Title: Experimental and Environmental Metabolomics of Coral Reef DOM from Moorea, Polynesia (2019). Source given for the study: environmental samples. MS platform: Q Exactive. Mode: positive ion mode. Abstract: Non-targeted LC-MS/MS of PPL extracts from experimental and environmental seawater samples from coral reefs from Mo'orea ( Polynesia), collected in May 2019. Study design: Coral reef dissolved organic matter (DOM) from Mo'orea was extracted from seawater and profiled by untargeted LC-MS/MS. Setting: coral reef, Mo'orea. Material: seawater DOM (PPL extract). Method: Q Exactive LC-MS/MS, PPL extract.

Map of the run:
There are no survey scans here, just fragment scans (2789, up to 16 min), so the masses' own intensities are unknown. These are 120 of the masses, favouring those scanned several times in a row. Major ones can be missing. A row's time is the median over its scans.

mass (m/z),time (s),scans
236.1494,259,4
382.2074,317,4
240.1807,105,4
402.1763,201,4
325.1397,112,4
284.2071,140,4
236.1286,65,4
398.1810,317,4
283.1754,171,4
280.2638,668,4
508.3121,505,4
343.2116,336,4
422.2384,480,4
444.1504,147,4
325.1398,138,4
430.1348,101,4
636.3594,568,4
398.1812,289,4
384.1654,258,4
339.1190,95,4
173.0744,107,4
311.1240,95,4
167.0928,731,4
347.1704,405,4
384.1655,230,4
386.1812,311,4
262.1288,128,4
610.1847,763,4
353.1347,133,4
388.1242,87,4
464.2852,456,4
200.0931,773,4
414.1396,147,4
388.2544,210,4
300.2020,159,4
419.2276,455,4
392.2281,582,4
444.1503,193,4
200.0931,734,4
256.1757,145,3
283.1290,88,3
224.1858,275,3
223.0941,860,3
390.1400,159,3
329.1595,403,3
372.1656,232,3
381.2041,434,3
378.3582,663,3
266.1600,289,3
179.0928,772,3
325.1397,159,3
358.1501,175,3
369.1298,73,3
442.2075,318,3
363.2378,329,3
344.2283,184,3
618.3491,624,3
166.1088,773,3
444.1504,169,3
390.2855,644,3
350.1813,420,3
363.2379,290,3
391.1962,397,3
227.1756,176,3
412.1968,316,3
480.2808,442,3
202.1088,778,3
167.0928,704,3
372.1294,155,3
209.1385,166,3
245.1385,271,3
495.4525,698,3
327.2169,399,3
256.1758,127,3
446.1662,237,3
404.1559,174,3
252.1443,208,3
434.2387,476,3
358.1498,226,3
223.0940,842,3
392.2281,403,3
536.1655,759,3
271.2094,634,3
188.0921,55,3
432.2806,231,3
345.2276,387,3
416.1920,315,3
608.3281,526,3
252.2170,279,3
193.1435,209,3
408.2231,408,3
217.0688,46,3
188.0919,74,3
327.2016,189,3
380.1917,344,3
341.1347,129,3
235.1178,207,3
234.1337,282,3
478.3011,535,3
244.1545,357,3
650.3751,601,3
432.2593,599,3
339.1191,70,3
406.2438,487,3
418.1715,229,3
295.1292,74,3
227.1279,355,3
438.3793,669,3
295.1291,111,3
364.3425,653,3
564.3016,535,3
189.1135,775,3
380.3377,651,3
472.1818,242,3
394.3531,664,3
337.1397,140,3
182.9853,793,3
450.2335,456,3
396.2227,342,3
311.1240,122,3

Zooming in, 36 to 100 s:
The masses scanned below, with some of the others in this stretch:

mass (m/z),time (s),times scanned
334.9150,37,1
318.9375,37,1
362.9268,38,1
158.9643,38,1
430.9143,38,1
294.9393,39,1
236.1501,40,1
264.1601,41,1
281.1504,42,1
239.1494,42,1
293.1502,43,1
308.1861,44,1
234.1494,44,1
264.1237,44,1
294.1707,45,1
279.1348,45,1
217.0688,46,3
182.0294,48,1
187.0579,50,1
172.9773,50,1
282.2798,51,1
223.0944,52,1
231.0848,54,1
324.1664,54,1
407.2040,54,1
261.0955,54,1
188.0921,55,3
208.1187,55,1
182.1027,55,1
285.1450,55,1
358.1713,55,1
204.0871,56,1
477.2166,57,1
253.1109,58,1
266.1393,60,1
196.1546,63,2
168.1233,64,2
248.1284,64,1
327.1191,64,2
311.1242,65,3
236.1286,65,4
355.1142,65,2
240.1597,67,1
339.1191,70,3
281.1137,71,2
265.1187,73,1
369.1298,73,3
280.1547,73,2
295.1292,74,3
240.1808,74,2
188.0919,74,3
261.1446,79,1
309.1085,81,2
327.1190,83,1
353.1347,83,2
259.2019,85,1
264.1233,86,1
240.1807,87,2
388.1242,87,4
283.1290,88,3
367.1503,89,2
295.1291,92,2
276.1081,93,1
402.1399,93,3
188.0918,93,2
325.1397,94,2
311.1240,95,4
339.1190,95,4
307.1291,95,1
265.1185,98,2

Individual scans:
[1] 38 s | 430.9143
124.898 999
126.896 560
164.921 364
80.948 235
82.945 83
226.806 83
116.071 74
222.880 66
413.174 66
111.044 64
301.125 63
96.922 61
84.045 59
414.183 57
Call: Reads as salt cluster ion.

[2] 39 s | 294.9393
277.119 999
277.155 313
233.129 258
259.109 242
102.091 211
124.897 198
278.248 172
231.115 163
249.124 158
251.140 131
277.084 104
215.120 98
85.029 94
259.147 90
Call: Reads as salt cluster ion. A better scan would help confirm this.

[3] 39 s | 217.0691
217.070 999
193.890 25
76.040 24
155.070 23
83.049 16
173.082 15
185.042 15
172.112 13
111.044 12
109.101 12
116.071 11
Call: Ion formula probably C7H14NaO6+. A better scan would help confirm this.

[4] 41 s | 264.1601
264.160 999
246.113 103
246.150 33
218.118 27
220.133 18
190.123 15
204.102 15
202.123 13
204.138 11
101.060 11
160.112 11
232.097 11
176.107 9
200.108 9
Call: The ion is C15H22NO3+.
Assigned peaks:
- 264.160 C15H22NO3+ (precursor)
- 246.150 C15H20NO2+ (H2O lost)
- 220.133 C13H18NO2+ (C2H4O lost)
- 218.118 C13H16NO2+ (C2H6O lost)
- 204.138 C13H18NO+ (C2H4O2 lost)
- 204.102 C12H14NO2+ (C3H8O lost)
- 202.123 C13H16NO+ (C2H6O2 lost)
- 200.108 C13H14NO+
- 190.123 C12H16NO+ (C3H6O2 lost)
- 176.107 C11H14NO+ (C4H8O2 lost)
- 160.112 C11H14N+ (C4H8O3 lost)
- 101.060 C5H9O2+ (C10H13NO lost)

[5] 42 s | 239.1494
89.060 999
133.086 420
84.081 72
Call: [M+H]+ of C10H22O6, probably pentaethylene glycol, OCCOCCOCCOCCOCCO. Class: Organooxygen compounds.
Assigned peaks:
- 133.086 C6H13O3+ from *CCOCCOCCO
- 89.060 C4H9O2+ from *CCOCCO
Structure candidates for C10H22O6 [M+H]+, most likely first:
- pentaethylene glycol, OCCOCCOCCOCCOCCO (85%)
- something else (15%)

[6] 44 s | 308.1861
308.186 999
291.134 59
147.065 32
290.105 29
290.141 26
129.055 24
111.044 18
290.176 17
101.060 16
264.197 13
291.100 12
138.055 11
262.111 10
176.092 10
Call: The ion is C17H26NO4+. A better scan would help confirm this.
Assigned peaks:
- 308.186 C17H26NO4+ (precursor)
- 290.176 C17H24NO3+ (H2O lost)
- 176.092 C7H14NO4+ (C10H12 lost)
- 138.055 C7H8NO2+ (C10H18O2 lost)
- 111.044 C6H7O2+ (C11H19NO2 lost)
- 101.060 C5H9O2+

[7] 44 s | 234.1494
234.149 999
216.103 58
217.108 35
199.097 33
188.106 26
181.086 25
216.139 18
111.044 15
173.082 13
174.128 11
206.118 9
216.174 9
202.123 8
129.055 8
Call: The ion is C14H20NO2+. A better scan would help confirm this.

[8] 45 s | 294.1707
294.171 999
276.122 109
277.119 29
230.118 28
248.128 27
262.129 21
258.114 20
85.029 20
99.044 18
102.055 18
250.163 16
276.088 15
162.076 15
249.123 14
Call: The ion is C16H24NO4+. A better scan would help confirm this.

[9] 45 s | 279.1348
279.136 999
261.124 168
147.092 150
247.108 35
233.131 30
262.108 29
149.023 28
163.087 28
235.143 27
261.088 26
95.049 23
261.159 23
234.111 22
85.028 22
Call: C14H19N2O4+; most likely C14H18N2O4 as [M+H]+. No structure assigned.
Assigned peaks:
- 279.136 C14H19N2O4+ (precursor)
- 262.108 C14H16NO4+ (NH3 lost)
- 261.124 C14H17N2O3+ (H2O lost)
- 247.108 C13H15N2O3+ (CH4O lost)
- 163.087 C9H11N2O+ (C5H8O3 lost)
- 149.023 C8H5O3+ (C6H14N2O lost)
- 147.092 C9H11N2+ (C5H8O4 lost)
- 95.049 C6H7O+ (C8H12N2O3 lost)
- 85.028 C4H5O2+ (C10H14N2O2 lost)

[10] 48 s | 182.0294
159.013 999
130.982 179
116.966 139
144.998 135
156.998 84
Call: Reads as inorganic or metal-containing ion. A better scan would help confirm this.

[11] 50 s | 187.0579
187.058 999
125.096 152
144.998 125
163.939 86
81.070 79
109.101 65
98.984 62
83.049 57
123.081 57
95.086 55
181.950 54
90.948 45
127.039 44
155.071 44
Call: Ion formula probably C6H12NaO5+. A better scan would help confirm this.

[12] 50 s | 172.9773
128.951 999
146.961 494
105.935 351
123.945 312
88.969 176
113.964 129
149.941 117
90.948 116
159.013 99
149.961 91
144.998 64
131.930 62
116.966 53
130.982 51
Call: Reads as inorganic or metal-containing ion.

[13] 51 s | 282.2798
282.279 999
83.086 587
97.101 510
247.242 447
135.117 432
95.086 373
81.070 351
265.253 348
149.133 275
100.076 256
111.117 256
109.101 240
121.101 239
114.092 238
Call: Tentatively the lipid FA 18:1 amide (C18H35NO, [M+H]+).
Assigned peaks:
- 282.279 C18H36NO+ (precursor)
- 265.253 C18H33O+ (NH3 lost)
- 247.242 C18H31+ (H2O + NH3 lost)
- 149.133 C11H17+
- 135.117 C10H15+
- 121.101 C9H13+
- 114.092 C6H12NO+ (C12H24 lost)
- 111.117 C8H15+ (C10H21NO lost)
- 109.101 C8H13+ (C10H23NO lost)
- 100.076 C5H10NO+ (C13H26 lost)
- 97.101 C7H13+ (C11H23NO lost)
- 95.086 C7H11+ (C11H25NO lost)
- 83.086 C6H11+ (C12H25NO lost)
- 81.070 C6H9+

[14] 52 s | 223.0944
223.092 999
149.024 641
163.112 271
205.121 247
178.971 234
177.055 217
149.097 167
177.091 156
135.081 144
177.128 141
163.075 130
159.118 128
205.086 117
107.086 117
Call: Fragments with one fitting formula: 107.086 C8H11+. Formula: undetermined. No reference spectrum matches.

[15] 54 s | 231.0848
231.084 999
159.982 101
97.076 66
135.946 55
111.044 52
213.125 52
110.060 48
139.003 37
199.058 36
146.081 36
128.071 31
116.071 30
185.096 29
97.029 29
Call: Precursor loses CH4O to 199.058. Fragments with one fitting formula: 128.071 C6H10NO2+, 111.044 C6H7O2+, 110.060 C6H8NO+, 97.076 C5H9N2+, 97.029 C5H5O2+. Formula: undetermined. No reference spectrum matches.

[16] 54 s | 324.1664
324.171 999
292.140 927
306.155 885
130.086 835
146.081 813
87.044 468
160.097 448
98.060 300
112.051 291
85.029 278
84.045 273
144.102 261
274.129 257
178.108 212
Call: Precursor loses H2O to 306.155, CH4O to 292.140, C6H10O4 to 178.108, C6H12O6 to 144.102. Formula candidates: C13H26NO8+, score 0.79. Under C13H26NO8+: assigned ions: 306.155 C13H24NO7+, 292.140 C12H22NO7+, 274.129 C12H20NO6+, 178.108 C7H16NO4+, 160.097 C7H14NO3+, 146.081 C6H12NO3+, 144.102 C7H14NO2+, 130.086 C6H12NO2+, 98.060 C5H8NO+, 87.044 C4H7O2+, 85.029 C4H5O2+, 84.045 C4H6NO+. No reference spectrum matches.

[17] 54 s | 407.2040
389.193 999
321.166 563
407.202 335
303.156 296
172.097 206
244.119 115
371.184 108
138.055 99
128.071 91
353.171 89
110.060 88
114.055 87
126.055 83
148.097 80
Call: Precursor loses H2O to 389.193, 2 H2O to 371.184. Fragments with one fitting formula: 172.097 C8H14NO3+, 148.097 C6H14NO3+, 138.055 C7H8NO2+, 128.071 C6H10NO2+, 126.055 C6H8NO2+, 114.055 C5H8NO2+, 110.060 C6H8NO+. Formula: undetermined. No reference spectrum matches.

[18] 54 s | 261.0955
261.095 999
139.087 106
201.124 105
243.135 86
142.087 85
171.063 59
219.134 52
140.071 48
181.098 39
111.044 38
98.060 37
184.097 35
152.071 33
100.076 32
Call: Fragments with one fitting formula: 152.071 C8H10NO2+, 142.087 C7H12NO2+, 140.071 C7H10NO2+, 139.087 C7H11N2O+, 111.044 C6H7O2+, 100.076 C5H10NO+, 98.060 C5H8NO+. Formula: undetermined. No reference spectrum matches.

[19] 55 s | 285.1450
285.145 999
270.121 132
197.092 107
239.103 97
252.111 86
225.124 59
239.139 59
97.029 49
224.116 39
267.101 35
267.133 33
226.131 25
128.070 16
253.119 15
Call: [M+H]+ of C13H20N2O5, probably Palythene, CC=CNC1=C(OC)C(=NCC(=O)O)CC(O)(CO)C1. Class: Carboxylic acids and derivatives.
Assigned peaks:
- 285.145 C13H21N2O5+ (precursor)
- 270.121 C12H18N2O5+•
- 267.133 C13H19N2O4+ (H2O lost)
- 253.119 C12H17N2O4+ (CH4O lost)
- 252.111 C12H16N2O4+•
- 239.139 C12H19N2O3+ (CH2O2 lost)
- 239.103 C11H15N2O4+ (C2H6O lost)
- 226.131 C11H18N2O3+•
- 225.124 C11H17N2O3+ from *N=C1CC(O)(CO)CC(NC=CC)=C1OC
- 224.116 C11H16N2O3+•
- 197.092 C9H13N2O3+ (C4H8O2 lost)
- 128.070 C6H10NO2+ (C7H11NO3 lost)
- 97.029 C5H5O2+ (C8H16N2O3 lost)
Structure candidates for C13H20N2O5 [M+H]+, most likely first:
- Palythene, CC=CNC1=C(OC)C(=NCC(=O)O)CC(O)(CO)C1 (73%)
- something else (27%)

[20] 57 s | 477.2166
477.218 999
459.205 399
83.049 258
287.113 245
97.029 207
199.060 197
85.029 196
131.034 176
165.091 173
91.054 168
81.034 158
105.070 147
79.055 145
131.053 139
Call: Fragments with one fitting formula: 131.034 C5H7O4+, 105.070 C8H9+, 97.029 C5H5O2+, 91.054 C7H7+, 85.029 C4H5O2+, 83.049 C5H7O+, 81.034 C5H5O+, 79.055 C6H7+. Possible markers: 91.054 (benzyl or tropylium). Formula candidates: C22H37O9S+, score 0.16. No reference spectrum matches.

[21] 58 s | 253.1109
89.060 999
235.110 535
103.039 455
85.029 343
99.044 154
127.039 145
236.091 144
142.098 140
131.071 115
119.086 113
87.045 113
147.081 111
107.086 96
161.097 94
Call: Fragments with one fitting formula: 142.098 C6H12N3O+, 131.071 C6H11O3+, 119.086 C9H11+, 107.086 C8H11+, 103.039 C4H7O3+, 89.060 C4H9O2+, 87.045 C4H7O2+. Possible markers: 89.060 (polyethylene glycol unit). Formula: undetermined. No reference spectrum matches.

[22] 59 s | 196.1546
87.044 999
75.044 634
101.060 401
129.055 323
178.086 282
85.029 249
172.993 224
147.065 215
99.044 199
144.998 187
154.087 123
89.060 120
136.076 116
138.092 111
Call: C8H22NO4+; most likely C8H18O4 as [M+NH4]+. No structure assigned.
Assigned peaks:
- 101.060 C5H9O2+
- 99.044 C5H7O2+
- 89.060 C4H9O2+
- 87.044 C4H7O2+
- 85.029 C4H5O2+
- 75.044 C3H7O2+

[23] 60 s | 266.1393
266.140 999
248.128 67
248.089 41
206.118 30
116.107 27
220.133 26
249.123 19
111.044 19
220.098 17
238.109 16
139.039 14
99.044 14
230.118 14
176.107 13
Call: The ion is C14H20NO4+.
Assigned peaks:
- 266.140 C14H20NO4+ (precursor)
- 248.128 C14H18NO3+ (H2O lost)
- 238.109 C12H16NO4+ (C2H4 lost)
- 230.118 C14H16NO2+ (2 H2O lost)
- 220.133 C13H18NO2+ (CH2O2 lost)
- 220.098 C12H14NO3+ (C2H6O lost)
- 206.118 C12H16NO2+ (C2H4O2 lost)
- 176.107 C11H14NO+ (C3H6O3 lost)
- 139.039 C7H7O3+ (C7H13NO lost)
- 116.107 C6H14NO+ (C8H6O3 lost)
- 111.044 C6H7O2+ (C8H13NO2 lost)
- 99.044 C5H7O2+ (C9H13NO2 lost)

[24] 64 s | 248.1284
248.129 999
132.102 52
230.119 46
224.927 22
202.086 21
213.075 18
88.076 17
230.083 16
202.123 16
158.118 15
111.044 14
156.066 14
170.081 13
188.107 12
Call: The ion is C14H18NO3+.
Assigned peaks:
- 248.129 C14H18NO3+ (precursor)
- 230.119 C14H16NO2+ (H2O lost)
- 202.123 C13H16NO+ (CH2O2 lost)
- 202.086 C12H12NO2+ (C2H6O lost)
- 188.107 C12H14NO+ (C2H4O2 lost)
- 170.081 C8H12NO3+ (C6H6 lost)
- 156.066 C7H10NO3+ (C7H8 lost)
- 132.102 C6H14NO2+ (C8H4O lost)
- 111.044 C6H7O2+ (C8H11NO lost)
- 88.076 C4H10NO+ (C10H8O2 lost)
Structure candidates for C14H17NO3 [M+H]+, most likely first:
- O=C1C=C2C(CCN3C(=O)CC4CCCCC243)O1 (14%)
- O=C1OCC2=C1C13CCCCC1CC(=O)N3CC2 (6%)
- O=C1CCC23C4=C(CCN2CCC3C1)COC4=O (5%)
- something else (75%)

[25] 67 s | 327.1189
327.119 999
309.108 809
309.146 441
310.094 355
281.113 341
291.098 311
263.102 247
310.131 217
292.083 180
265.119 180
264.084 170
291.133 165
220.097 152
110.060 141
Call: The ion is C14H19N2O7+.
Assigned peaks:
- 327.119 C14H19N2O7+ (precursor)
- 309.108 C14H17N2O6+ (H2O lost)
- 291.098 C14H15N2O5+ (2 H2O lost)
- 281.113 C13H17N2O5+ (CH2O2 lost)
- 265.119 C13H17N2O4+ (CH2O3 lost)
- 263.102 C13H15N2O4+ (CH2O2 + H2O lost)
- 220.097 C12H14NO3+ (C2H5NO4 lost)
- 110.060 C6H8NO+

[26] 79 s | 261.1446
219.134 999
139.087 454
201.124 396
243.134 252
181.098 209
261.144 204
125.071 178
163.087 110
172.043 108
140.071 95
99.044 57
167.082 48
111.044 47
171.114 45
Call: The ion is C11H21N2O5+.
Assigned peaks:
- 261.144 C11H21N2O5+ (precursor)
- 243.134 C11H19N2O4+ (H2O lost)
- 219.134 C9H19N2O4+ (C2H2O lost)
- 201.124 C9H17N2O3+ (C2H4O2 lost)
- 181.098 C9H13N2O2+
- 171.114 C8H15N2O2+ (C3H6O3 lost)
- 167.082 C8H11N2O2+
- 163.087 C9H11N2O+
- 140.071 C7H10NO2+ (C4H11NO3 lost)
- 139.087 C7H11N2O+ (C4H10O4 lost)
- 125.071 C6H9N2O+ (C5H12O4 lost)
- 111.044 C6H7O2+ (C5H14N2O3 lost)
- 99.044 C5H7O2+ (C6H14N2O3 lost)

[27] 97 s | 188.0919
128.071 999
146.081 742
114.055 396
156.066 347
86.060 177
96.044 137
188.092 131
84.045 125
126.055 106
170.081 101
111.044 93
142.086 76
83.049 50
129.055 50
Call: The ion is C8H14NO4+. Class: Organooxygen compounds.
Assigned peaks:
- 188.092 C8H14NO4+ (precursor)
- 170.081 C8H12NO3+ (H2O lost)
- 156.066 C7H10NO3+ (CH4O lost)
- 146.081 C6H12NO3+ (C2H2O lost)
- 142.086 C7H12NO2+ (CH2O2 lost)
- 128.071 C6H10NO2+ (C2H4O2 lost)
- 126.055 C6H8NO2+ (C2H6O2 lost)
- 114.055 C5H8NO2+ (C3H6O2 lost)
- 111.044 C6H7O2+ (C2H7NO2 lost)
- 96.044 C5H6NO+ (C3H8O3 lost)
- 86.060 C4H8NO+ (C4H6O3 lost)
- 84.045 C4H6NO+ (C4H8O3 lost)
- 83.049 C5H7O+ (C3H7NO3 lost)

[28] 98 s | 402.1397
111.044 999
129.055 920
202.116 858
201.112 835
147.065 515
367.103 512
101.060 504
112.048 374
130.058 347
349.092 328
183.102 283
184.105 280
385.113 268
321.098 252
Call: C17H24NO10+; most likely C17H20O10 as [M+NH4]+. No structure assigned.
Assigned peaks:
- 385.113 C17H21O10+ (NH3 lost)
- 367.103 C17H19O9+ (H2O + NH3 lost)
- 349.092 C17H17O8+ (2 H2O + NH3 lost)
- 321.098 C16H17O7+
- 201.112 C10H17O4+
- 183.102 C10H15O3+
- 111.044 C6H7O2+
- 101.060 C5H9O2+

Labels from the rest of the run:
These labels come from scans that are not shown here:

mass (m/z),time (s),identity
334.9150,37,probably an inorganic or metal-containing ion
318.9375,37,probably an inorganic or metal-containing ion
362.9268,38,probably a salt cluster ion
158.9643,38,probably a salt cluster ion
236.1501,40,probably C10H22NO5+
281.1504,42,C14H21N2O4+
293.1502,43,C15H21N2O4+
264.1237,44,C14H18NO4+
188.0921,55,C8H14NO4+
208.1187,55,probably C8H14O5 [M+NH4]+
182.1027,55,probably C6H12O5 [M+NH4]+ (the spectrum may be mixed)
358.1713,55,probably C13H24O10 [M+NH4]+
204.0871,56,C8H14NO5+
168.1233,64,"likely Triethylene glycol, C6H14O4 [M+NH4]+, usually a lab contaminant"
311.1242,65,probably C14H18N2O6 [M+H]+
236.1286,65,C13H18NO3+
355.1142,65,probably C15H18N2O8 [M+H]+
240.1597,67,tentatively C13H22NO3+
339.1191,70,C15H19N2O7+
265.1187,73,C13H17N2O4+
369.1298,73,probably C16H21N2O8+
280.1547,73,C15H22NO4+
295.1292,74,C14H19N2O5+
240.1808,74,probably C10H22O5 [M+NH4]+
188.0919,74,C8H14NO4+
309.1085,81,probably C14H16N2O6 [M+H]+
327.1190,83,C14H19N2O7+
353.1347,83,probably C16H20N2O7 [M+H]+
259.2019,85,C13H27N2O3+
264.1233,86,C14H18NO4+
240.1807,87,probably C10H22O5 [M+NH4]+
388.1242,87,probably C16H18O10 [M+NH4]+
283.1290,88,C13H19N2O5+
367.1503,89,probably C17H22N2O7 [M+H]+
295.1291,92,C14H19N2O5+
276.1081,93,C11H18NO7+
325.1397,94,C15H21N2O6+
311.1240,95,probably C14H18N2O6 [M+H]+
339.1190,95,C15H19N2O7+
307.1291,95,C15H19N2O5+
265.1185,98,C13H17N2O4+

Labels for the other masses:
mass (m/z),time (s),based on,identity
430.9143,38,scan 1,probably a salt cluster ion
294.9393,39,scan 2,probably a salt cluster ion
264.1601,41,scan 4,C15H22NO3+
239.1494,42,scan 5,"likely pentaethylene glycol, C10H22O6 [M+H]+, usually a lab contaminant"
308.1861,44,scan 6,probably C17H26NO4+
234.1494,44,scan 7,probably C14H20NO2+
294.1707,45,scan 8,probably C16H24NO4+
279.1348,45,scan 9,probably C14H18N2O4 [M+H]+
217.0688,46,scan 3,tentatively C7H14NaO6+
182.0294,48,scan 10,probably an inorganic or metal-containing ion
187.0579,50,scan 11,tentatively C6H12NaO5+
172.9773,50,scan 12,probably an inorganic or metal-containing ion
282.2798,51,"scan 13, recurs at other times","tentatively FA 18:1 amide, C18H35NO [M+H]+, usually a lab contaminant (perhaps background, or a peak's tail)"
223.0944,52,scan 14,unlabelled
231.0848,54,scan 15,unlabelled
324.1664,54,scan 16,unlabelled
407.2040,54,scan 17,unlabelled
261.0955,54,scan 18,unlabelled
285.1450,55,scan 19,"likely Palythene, C13H20N2O5 [M+H]+"
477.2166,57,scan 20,unlabelled
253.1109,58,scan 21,unlabelled
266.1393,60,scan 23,C14H20NO4+
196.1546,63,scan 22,probably C8H18O4 [M+NH4]+
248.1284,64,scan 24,C14H18NO3+
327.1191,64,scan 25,C14H19N2O7+
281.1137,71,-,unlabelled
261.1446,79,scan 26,C11H21N2O5+
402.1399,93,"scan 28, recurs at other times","probably C17H20O10 [M+NH4]+ (perhaps background, or a peak's tail)"
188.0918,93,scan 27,C8H14NO4+